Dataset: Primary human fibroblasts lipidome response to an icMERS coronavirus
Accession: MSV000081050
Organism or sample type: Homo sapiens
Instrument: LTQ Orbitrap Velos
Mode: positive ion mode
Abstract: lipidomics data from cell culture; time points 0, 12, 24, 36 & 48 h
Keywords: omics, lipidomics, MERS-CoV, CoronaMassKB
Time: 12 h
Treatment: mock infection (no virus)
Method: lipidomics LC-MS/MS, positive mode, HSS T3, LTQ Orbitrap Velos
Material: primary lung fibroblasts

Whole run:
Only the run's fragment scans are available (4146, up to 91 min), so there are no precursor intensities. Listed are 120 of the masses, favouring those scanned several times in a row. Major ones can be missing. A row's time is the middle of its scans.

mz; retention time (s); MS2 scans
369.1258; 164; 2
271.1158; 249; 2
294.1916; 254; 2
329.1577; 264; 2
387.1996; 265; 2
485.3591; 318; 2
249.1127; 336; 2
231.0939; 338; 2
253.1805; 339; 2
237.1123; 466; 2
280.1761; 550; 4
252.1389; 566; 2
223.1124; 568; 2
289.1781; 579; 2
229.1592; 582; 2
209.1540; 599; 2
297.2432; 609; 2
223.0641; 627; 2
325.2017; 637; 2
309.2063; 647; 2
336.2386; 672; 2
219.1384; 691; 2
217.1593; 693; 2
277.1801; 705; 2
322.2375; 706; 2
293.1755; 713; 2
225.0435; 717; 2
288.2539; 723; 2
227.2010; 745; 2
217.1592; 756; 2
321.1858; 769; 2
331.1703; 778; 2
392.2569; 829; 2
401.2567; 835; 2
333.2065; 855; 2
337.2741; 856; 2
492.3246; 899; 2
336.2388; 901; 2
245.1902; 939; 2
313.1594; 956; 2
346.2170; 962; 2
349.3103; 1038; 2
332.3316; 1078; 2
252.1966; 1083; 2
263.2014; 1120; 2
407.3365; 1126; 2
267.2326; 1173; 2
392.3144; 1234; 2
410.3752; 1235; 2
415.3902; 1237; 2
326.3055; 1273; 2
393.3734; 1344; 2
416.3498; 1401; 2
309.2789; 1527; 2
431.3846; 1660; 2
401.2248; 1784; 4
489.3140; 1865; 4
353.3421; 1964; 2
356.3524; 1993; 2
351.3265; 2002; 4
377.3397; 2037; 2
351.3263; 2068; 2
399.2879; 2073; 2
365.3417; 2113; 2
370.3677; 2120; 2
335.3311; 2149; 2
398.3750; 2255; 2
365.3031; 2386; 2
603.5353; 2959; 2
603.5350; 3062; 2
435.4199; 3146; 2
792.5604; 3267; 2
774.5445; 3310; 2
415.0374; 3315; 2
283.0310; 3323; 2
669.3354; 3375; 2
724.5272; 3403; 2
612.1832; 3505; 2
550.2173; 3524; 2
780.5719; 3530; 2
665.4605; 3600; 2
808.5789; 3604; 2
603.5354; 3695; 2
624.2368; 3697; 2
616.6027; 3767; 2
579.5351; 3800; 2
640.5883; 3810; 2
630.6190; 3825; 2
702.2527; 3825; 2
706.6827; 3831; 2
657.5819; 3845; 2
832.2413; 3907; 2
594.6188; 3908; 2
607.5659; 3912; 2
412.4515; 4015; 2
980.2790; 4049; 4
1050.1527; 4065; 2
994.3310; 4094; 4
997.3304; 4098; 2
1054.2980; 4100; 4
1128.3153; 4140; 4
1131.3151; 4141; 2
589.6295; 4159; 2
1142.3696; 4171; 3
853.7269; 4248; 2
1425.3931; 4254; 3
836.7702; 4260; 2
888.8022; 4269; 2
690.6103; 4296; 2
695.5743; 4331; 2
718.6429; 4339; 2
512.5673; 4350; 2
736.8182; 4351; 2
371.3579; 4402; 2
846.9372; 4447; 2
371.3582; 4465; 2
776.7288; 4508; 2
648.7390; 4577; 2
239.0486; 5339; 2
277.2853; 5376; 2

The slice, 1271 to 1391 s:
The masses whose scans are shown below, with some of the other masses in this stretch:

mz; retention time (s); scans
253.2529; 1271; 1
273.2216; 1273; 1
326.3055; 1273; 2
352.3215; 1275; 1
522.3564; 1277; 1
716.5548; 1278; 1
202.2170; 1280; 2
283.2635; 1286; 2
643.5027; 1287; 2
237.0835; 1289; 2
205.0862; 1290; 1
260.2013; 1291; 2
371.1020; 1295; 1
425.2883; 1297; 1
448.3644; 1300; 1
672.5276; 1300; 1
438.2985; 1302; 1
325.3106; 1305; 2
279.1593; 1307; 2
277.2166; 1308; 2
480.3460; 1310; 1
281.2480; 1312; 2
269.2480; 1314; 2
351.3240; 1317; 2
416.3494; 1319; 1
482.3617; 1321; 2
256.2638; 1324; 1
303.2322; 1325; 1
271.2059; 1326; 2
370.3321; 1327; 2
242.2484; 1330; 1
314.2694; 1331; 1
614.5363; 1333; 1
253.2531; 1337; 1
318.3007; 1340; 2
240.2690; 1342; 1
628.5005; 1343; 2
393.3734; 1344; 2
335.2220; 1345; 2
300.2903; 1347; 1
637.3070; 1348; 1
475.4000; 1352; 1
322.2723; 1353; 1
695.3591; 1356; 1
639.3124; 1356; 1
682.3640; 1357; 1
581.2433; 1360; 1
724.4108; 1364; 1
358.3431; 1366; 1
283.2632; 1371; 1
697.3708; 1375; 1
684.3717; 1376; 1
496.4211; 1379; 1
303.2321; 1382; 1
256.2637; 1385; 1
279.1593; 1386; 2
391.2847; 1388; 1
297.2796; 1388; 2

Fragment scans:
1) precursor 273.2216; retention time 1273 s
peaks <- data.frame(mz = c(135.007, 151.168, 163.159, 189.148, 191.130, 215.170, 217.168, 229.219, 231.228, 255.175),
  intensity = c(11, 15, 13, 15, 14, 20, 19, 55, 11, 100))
Ion formula probably C19H29O+. This ion alone may not settle the call. Some main peaks are unassigned, so the spectrum may be mixed.

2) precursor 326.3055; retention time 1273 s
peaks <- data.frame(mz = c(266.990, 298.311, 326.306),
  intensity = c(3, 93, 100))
Composition C20H40NO2+; not identified further.
Peaks:
- 298.311 = C19H40NO+ (CO lost)
- 326.306 = C20H40NO2+ precursor

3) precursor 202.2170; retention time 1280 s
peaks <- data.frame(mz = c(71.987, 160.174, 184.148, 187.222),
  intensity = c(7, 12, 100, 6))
Ion formula probably C12H28NO+. Some main peaks are unassigned, so the spectrum may be mixed.

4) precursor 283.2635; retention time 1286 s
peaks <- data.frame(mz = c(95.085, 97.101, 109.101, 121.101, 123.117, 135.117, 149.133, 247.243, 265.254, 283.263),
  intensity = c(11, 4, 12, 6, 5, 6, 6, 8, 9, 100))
C18H35O2+; most likely C18H34O2 as [M+H]+. No structure assigned.
Peaks:
- 95.085 = C7H11+
- 97.101 = C7H13+
- 109.101 = C8H13+
- 121.101 = C9H13+
- 123.117 = C9H15+
- 135.117 = C10H15+
- 149.133 = C11H17+
- 247.243 = C18H31+ (2 H2O lost)
- 265.254 = C18H33O+ (H2O lost)
- 283.263 = C18H35O2+ precursor

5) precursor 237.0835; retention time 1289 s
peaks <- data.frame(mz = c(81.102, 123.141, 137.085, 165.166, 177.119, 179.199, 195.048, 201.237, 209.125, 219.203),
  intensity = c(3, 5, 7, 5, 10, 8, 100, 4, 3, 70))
Likely inorganic or metal-containing ion. A better scan would help confirm this.

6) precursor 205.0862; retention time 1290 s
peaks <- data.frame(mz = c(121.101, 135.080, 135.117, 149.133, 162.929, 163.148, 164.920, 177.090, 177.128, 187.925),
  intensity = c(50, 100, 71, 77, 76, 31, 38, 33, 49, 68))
Ion formula probably C12H13O3+. The call may need more than this one scan.

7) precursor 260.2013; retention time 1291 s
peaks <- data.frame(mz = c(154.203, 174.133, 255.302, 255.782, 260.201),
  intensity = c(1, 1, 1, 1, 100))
Ion formula probably C17H26NO+.

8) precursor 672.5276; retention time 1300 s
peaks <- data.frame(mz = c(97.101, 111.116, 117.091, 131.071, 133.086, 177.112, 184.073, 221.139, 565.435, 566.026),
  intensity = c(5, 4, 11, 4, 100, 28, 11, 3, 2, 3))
C34H74NO11+; most likely C34H70O11 as [M+NH4]+. No structure assigned.
Ranked candidates for C34H70O11 [M+NH4]+:
- 49% CCCCCCCCCCCCCCOCCOCCOCCOCCOCCOCCOCCOCCOCCOCCO
- 51% other
Peaks:
- 97.101 = C7H13+
- 117.091 = C6H13O2+
- 133.086 = C6H13O3+
- 177.112 = C8H17O4+

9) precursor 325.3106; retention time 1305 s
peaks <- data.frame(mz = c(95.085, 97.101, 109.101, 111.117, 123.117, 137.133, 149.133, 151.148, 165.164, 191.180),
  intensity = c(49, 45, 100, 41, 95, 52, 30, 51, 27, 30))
C21H41O2+; most likely C21H40O2 as [M+H]+. No structure assigned.
Peaks:
- 95.085 = C7H11+
- 97.101 = C7H13+
- 109.101 = C8H13+
- 111.117 = C8H15+
- 123.117 = C9H15+
- 137.133 = C10H17+
- 149.133 = C11H17+
- 151.148 = C11H19+
- 165.164 = C12H21+

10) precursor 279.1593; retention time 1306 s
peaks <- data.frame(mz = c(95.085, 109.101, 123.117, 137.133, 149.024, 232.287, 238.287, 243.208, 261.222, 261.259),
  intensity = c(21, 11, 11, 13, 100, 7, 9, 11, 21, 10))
C16H23O4+; most likely C16H22O4 as [M+H]+. No structure assigned.
Peaks:
- 95.085 = C7H11+
- 109.101 = C8H13+
- 123.117 = C9H15+
- 137.133 = C10H17+
- 149.024 = C8H5O3+

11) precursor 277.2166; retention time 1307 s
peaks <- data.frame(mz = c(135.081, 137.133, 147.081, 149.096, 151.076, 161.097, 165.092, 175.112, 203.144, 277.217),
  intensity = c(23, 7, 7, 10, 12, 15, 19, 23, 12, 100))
C18H29O2+; most likely C18H28O2 as [M+H]+. No structure assigned.
Peaks:
- 135.081 = C9H11O+
- 137.133 = C10H17+
- 147.081 = C10H11O+
- 149.096 = C10H13O+
- 151.076 = C9H11O2+
- 161.097 = C11H13O+
- 165.092 = C10H13O2+
- 175.112 = C12H15O+
- 203.144 = C14H19O+ (C4H10O lost)
- 277.217 = C18H29O2+ precursor

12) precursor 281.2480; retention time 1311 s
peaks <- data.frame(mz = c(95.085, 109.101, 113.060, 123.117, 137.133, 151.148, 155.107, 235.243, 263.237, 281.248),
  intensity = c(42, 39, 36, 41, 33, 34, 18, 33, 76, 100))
Composition C18H33O2+; not identified further.
Peaks:
- 95.085 = C7H11+
- 109.101 = C8H13+
- 113.060 = C6H9O2+
- 123.117 = C9H15+
- 137.133 = C10H17+
- 151.148 = C11H19+
- 155.107 = C9H15O2+
- 235.243 = C17H31+ (CH2O2 lost)
- 263.237 = C18H31O+ (H2O lost)
- 281.248 = C18H33O2+ precursor

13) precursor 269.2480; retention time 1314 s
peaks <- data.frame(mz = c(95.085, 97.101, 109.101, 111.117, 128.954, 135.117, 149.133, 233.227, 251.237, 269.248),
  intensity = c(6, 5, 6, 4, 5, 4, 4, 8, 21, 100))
C17H33O2+; most likely C17H32O2 as [M+H]+. No structure assigned.
Peaks:
- 95.085 = C7H11+
- 97.101 = C7H13+
- 109.101 = C8H13+
- 111.117 = C8H15+
- 135.117 = C10H15+
- 233.227 = C17H29+ (2 H2O lost)
- 251.237 = C17H31O+ (H2O lost)
- 269.248 = C17H33O2+ precursor

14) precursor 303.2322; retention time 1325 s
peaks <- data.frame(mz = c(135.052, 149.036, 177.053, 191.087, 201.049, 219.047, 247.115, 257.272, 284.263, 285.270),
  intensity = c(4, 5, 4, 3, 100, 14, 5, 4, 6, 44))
Composition C20H31O2+; not identified further. A better scan would help confirm this. Some main peaks are unassigned, so the spectrum may be mixed.

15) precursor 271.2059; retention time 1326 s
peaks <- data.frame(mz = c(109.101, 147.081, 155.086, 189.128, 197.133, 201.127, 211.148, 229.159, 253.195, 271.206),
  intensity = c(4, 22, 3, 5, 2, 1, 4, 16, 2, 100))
Composition C19H27O+; not identified further.
Peaks:
- 109.101 = C8H13+
- 147.081 = C10H11O+
- 155.086 = C12H11+
- 189.128 = C13H17O+ (C6H10 lost)
- 197.133 = C15H17+ (C4H10O lost)
- 201.127 = C14H17O+ (C5H10 lost)
- 211.148 = C16H19+ (C3H8O lost)
- 229.159 = C16H21O+ (C3H6 lost)
- 253.195 = C19H25+ (H2O lost)
- 271.206 = C19H27O+ precursor

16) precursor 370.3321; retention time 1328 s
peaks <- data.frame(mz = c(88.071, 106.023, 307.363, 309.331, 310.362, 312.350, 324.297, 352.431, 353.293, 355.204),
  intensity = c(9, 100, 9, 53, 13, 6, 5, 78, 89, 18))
Ion formula probably C22H44NO3+. Some main peaks are unassigned, so the spectrum may be mixed.

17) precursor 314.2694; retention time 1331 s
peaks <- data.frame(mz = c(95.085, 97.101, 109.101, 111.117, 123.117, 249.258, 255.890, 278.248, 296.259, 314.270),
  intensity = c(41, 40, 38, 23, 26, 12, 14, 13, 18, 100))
C18H36NO3+; most likely C18H35NO3 as [M+H]+. No structure assigned.
Peaks:
- 95.085 = C7H11+
- 97.101 = C7H13+
- 109.101 = C8H13+
- 111.117 = C8H15+
- 123.117 = C9H15+
- 278.248 = C18H32NO+ (2 H2O lost)
- 296.259 = C18H34NO2+ (H2O lost)
- 314.270 = C18H36NO3+ precursor

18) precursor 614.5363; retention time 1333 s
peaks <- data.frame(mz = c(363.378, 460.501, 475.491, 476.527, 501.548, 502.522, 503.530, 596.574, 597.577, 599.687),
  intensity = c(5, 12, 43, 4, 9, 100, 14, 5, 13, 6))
Ion formula probably C36H72NO6+. A better scan would help confirm this.

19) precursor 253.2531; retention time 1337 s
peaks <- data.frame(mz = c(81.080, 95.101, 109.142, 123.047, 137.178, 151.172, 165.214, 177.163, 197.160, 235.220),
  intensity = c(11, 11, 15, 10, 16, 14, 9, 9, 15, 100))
Composition C17H33O+; not identified further. A better scan would help confirm this. Some main peaks are unassigned, so the spectrum may be mixed.

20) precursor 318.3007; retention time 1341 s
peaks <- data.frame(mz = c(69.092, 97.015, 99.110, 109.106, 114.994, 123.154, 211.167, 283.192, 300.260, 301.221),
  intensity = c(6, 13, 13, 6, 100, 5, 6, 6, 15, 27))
Ion formula probably C18H40NO3+. Some main peaks are unassigned, so the spectrum may be mixed.

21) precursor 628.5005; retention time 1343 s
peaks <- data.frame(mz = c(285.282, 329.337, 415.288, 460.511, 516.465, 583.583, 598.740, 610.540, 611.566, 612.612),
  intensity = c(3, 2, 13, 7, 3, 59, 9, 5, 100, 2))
Composition C32H70NO10+; not identified further. A better scan would help confirm this. Some main peaks are unassigned, so the spectrum may be mixed.

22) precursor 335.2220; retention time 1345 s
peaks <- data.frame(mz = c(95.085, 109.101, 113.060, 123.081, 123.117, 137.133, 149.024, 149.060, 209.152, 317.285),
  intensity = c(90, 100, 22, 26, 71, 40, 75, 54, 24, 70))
C20H31O4+; most likely C20H30O4 as [M+H]+. No structure assigned.
Peaks:
- 95.085 = C7H11+
- 109.101 = C8H13+
- 113.060 = C6H9O2+
- 123.081 = C8H11O+
- 123.117 = C9H15+
- 137.133 = C10H17+
- 149.024 = C8H5O3+
- 149.060 = C9H9O2+

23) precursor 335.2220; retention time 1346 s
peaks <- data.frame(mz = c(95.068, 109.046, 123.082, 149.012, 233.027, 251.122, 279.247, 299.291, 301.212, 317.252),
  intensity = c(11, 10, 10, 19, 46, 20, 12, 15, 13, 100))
Composition C20H31O4+; not identified further. A better scan would help confirm this. Some main peaks are unassigned, so the spectrum may be mixed.

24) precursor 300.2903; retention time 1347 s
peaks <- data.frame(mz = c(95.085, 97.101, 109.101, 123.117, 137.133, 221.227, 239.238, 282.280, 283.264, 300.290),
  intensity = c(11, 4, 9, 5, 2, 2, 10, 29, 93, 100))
[M+H]+ of C18H37NO2; probably Palmitoylethanolamide, CCCCCCCCCCCCCCCC(=O)NCCO or a near isomer. Likely class: Organonitrogen compounds.
Peaks:
- 95.085 = C7H11+
- 97.101 = C7H13+
- 109.101 = C8H13+
- 123.117 = C9H15+
- 239.238 = C16H31O+ (C2H7NO lost)
- 282.280 = C18H36NO+ (H2O lost)
- 283.264 = C18H35O2+ (NH3 lost)
- 300.290 = C18H38NO2+ precursor

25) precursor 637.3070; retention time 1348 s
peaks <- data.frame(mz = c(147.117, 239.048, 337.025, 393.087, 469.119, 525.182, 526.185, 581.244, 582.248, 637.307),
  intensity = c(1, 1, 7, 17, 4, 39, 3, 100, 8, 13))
Ion formula probably C33H51O8P2+.
Ranked candidates for C33H50O8P2 [M+H]+:
- 41% CC(C)(C)c1ccc(OP2(=O)OCC3(CO2)COP(=O)(Oc2ccc(C(C)(C)C)cc2C(C)(C)C)OC3)c(C(C)(C)C)c1
- 59% other
Peaks:
- 337.025 = C11H15O8P2+
- 393.087 = C15H23O8P2+
- 469.119 = C21H27O8P2+
- 525.182 = C25H35O8P2+
- 581.244 = C29H43O8P2+ (C4H8 lost)
- 637.307 = C33H51O8P2+ precursor

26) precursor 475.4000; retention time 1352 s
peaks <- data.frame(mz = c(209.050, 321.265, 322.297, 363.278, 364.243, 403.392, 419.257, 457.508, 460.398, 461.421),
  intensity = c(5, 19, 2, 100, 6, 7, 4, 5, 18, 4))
Formula candidates: C28H51N4O2+ 0.12. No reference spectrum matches.

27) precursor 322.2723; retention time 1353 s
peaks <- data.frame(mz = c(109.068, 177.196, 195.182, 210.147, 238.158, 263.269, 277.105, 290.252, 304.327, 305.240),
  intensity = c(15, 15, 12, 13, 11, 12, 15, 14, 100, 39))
Ion formula probably C18H37NNaO2+. This ion alone may not settle the call. Some main peaks are unassigned, so the spectrum may be mixed.

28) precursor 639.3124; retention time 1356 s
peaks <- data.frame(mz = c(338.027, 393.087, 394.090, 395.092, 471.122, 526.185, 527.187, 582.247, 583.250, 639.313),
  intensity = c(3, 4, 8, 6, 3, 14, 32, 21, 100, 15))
Mass differences fit C4H8 to 583.250. Formula candidates: C34H48NaO10+ 0.09. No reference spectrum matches.

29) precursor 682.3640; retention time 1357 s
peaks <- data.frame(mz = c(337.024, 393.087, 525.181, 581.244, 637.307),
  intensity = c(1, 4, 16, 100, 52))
Mass differences fit C2H7N to 637.307. Formula candidates: C31H56NO15+ 0.75. If C31H56NO15+: fragment formulas: 637.307 C29H49O15+, 581.244 C25H41O15+, 525.181 C21H33O15+. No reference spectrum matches.

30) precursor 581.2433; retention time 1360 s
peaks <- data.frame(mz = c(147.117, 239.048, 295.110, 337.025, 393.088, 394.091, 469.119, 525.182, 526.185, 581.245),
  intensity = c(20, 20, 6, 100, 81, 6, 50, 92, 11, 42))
Mass differences fit C4H8 to 525.182. By mass alone: 147.117 C11H15+. No confident formula. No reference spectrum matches.

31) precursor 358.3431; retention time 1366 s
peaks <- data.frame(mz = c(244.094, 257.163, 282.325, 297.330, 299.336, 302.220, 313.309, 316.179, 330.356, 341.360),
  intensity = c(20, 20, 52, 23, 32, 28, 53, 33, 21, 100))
Ion formula probably C20H44N3O2+. A better scan would help confirm this. Some main peaks are unassigned, so the spectrum may be mixed.

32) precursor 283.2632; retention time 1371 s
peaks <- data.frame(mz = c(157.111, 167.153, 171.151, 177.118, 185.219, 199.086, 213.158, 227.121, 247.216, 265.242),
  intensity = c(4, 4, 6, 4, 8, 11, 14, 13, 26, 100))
Ion formula probably C18H35O2+. Some main peaks are unassigned, so the spectrum may be mixed.

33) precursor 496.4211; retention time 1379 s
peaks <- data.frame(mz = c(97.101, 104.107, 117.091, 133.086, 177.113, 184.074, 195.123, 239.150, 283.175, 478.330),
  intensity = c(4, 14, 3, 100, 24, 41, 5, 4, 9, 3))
By mass alone: 133.086 C6H13O3+, 104.107 C5H14NO+. Often a marker: 133.086 (polyethylene glycol unit); isomers are possible. No confident formula. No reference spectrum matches.

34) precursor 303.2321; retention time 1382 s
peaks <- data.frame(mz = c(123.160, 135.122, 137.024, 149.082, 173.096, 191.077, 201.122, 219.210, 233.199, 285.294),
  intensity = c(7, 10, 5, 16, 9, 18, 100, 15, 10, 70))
Composition C20H31O2+; not identified further. A better scan would help confirm this. Some main peaks are unassigned, so the spectrum may be mixed.

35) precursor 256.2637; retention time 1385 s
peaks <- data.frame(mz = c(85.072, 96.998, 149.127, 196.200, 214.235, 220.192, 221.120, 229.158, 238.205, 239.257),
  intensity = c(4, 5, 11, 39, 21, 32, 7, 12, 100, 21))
Ion formula probably C16H34NO+. A better scan would help confirm this. Some main peaks are unassigned, so the spectrum may be mixed.

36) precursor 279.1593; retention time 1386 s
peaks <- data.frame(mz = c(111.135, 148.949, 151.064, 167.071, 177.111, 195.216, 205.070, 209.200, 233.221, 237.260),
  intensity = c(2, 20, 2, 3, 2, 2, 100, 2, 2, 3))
Composition C16H23O4+; not identified further. A better scan would help confirm this. Some main peaks are unassigned, so the spectrum may be mixed.

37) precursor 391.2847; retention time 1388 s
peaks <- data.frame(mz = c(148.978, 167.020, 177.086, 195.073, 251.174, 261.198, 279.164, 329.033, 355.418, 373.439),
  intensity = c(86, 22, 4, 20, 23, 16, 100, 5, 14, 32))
Ion formula probably C24H39O4+. Some main peaks are unassigned, so the spectrum may be mixed.

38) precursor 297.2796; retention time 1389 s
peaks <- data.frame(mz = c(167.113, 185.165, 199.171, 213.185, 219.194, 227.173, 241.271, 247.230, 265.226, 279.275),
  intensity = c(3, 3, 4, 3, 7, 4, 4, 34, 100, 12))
Ion formula probably C19H37O2+. Some main peaks are unassigned, so the spectrum may be mixed.

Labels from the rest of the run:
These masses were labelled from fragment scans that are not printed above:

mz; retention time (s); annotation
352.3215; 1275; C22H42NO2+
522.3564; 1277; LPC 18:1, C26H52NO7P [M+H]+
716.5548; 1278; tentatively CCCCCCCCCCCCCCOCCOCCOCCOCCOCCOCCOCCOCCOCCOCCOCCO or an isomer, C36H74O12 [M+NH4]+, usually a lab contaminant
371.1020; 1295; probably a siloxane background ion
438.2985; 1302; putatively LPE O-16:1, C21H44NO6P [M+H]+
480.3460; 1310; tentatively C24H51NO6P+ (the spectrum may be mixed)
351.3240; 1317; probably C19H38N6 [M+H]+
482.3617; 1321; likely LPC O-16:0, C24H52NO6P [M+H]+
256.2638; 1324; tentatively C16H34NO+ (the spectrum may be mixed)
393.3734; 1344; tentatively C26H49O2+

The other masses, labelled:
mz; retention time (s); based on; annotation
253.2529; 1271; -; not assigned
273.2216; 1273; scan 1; tentatively C19H29O+ (the spectrum may be mixed)
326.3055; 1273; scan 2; C20H40NO2+
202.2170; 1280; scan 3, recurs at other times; tentatively C12H28NO+ (the spectrum may be mixed) (perhaps background, or a peak's tail)
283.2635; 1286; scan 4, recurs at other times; probably C18H34O2 [M+H]+ (perhaps background, or a peak's tail)
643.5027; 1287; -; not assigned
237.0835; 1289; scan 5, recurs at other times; probably an inorganic or metal-containing ion (perhaps background, or a peak's tail)
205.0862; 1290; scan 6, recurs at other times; tentatively C12H13O3+ (perhaps background, or a peak's tail)
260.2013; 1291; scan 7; tentatively C17H26NO+
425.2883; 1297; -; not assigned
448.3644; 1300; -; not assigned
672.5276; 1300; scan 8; probably C34H70O11 [M+NH4]+
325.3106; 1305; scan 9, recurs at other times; probably C21H40O2 [M+H]+ (perhaps background, or a peak's tail)
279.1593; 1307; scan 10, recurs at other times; probably C16H22O4 [M+H]+ (perhaps background, or a peak's tail)
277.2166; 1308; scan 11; probably C18H28O2 [M+H]+
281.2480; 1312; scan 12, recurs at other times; C18H33O2+ (perhaps background, or a peak's tail)
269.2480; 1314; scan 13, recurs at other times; probably C17H32O2 [M+H]+ (perhaps background, or a peak's tail)
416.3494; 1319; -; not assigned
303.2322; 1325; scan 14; probably C20H31O2+ (the spectrum may be mixed)
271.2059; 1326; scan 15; C19H27O+
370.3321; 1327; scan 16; tentatively C22H44NO3+ (the spectrum may be mixed)
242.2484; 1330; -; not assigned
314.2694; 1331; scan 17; probably C18H35NO3 [M+H]+
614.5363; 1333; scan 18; tentatively C36H72NO6+
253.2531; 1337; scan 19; probably C17H33O+ (the spectrum may be mixed)
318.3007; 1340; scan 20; tentatively C18H40NO3+ (the spectrum may be mixed)
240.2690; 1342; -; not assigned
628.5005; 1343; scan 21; probably C32H70NO10+ (the spectrum may be mixed)
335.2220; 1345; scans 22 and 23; probably C20H30O4 [M+H]+
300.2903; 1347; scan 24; likely Palmitoylethanolamide or an isomer, C18H37NO2 [M+H]+
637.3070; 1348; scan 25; tentatively C33H51O8P2+
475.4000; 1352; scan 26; not assigned
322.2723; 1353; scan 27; tentatively C18H37NNaO2+ (the spectrum may be mixed)
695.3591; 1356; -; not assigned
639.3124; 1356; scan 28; not assigned
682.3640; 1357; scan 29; not assigned
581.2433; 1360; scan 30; not assigned
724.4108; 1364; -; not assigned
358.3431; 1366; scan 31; tentatively C20H44N3O2+ (the spectrum may be mixed)
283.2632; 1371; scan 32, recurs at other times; tentatively C18H35O2+ (the spectrum may be mixed) (perhaps background, or a peak's tail)
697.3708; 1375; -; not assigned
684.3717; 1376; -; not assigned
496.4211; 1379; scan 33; not assigned
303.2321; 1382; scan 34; probably C20H31O2+ (the spectrum may be mixed)
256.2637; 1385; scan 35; tentatively C16H34NO+ (the spectrum may be mixed)
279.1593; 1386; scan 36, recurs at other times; probably C16H23O4+ (the spectrum may be mixed) (perhaps background, or a peak's tail)
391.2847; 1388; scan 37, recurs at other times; tentatively C24H39O4+ (the spectrum may be mixed) (perhaps background, or a peak's tail)
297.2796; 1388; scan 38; tentatively C19H37O2+ (the spectrum may be mixed)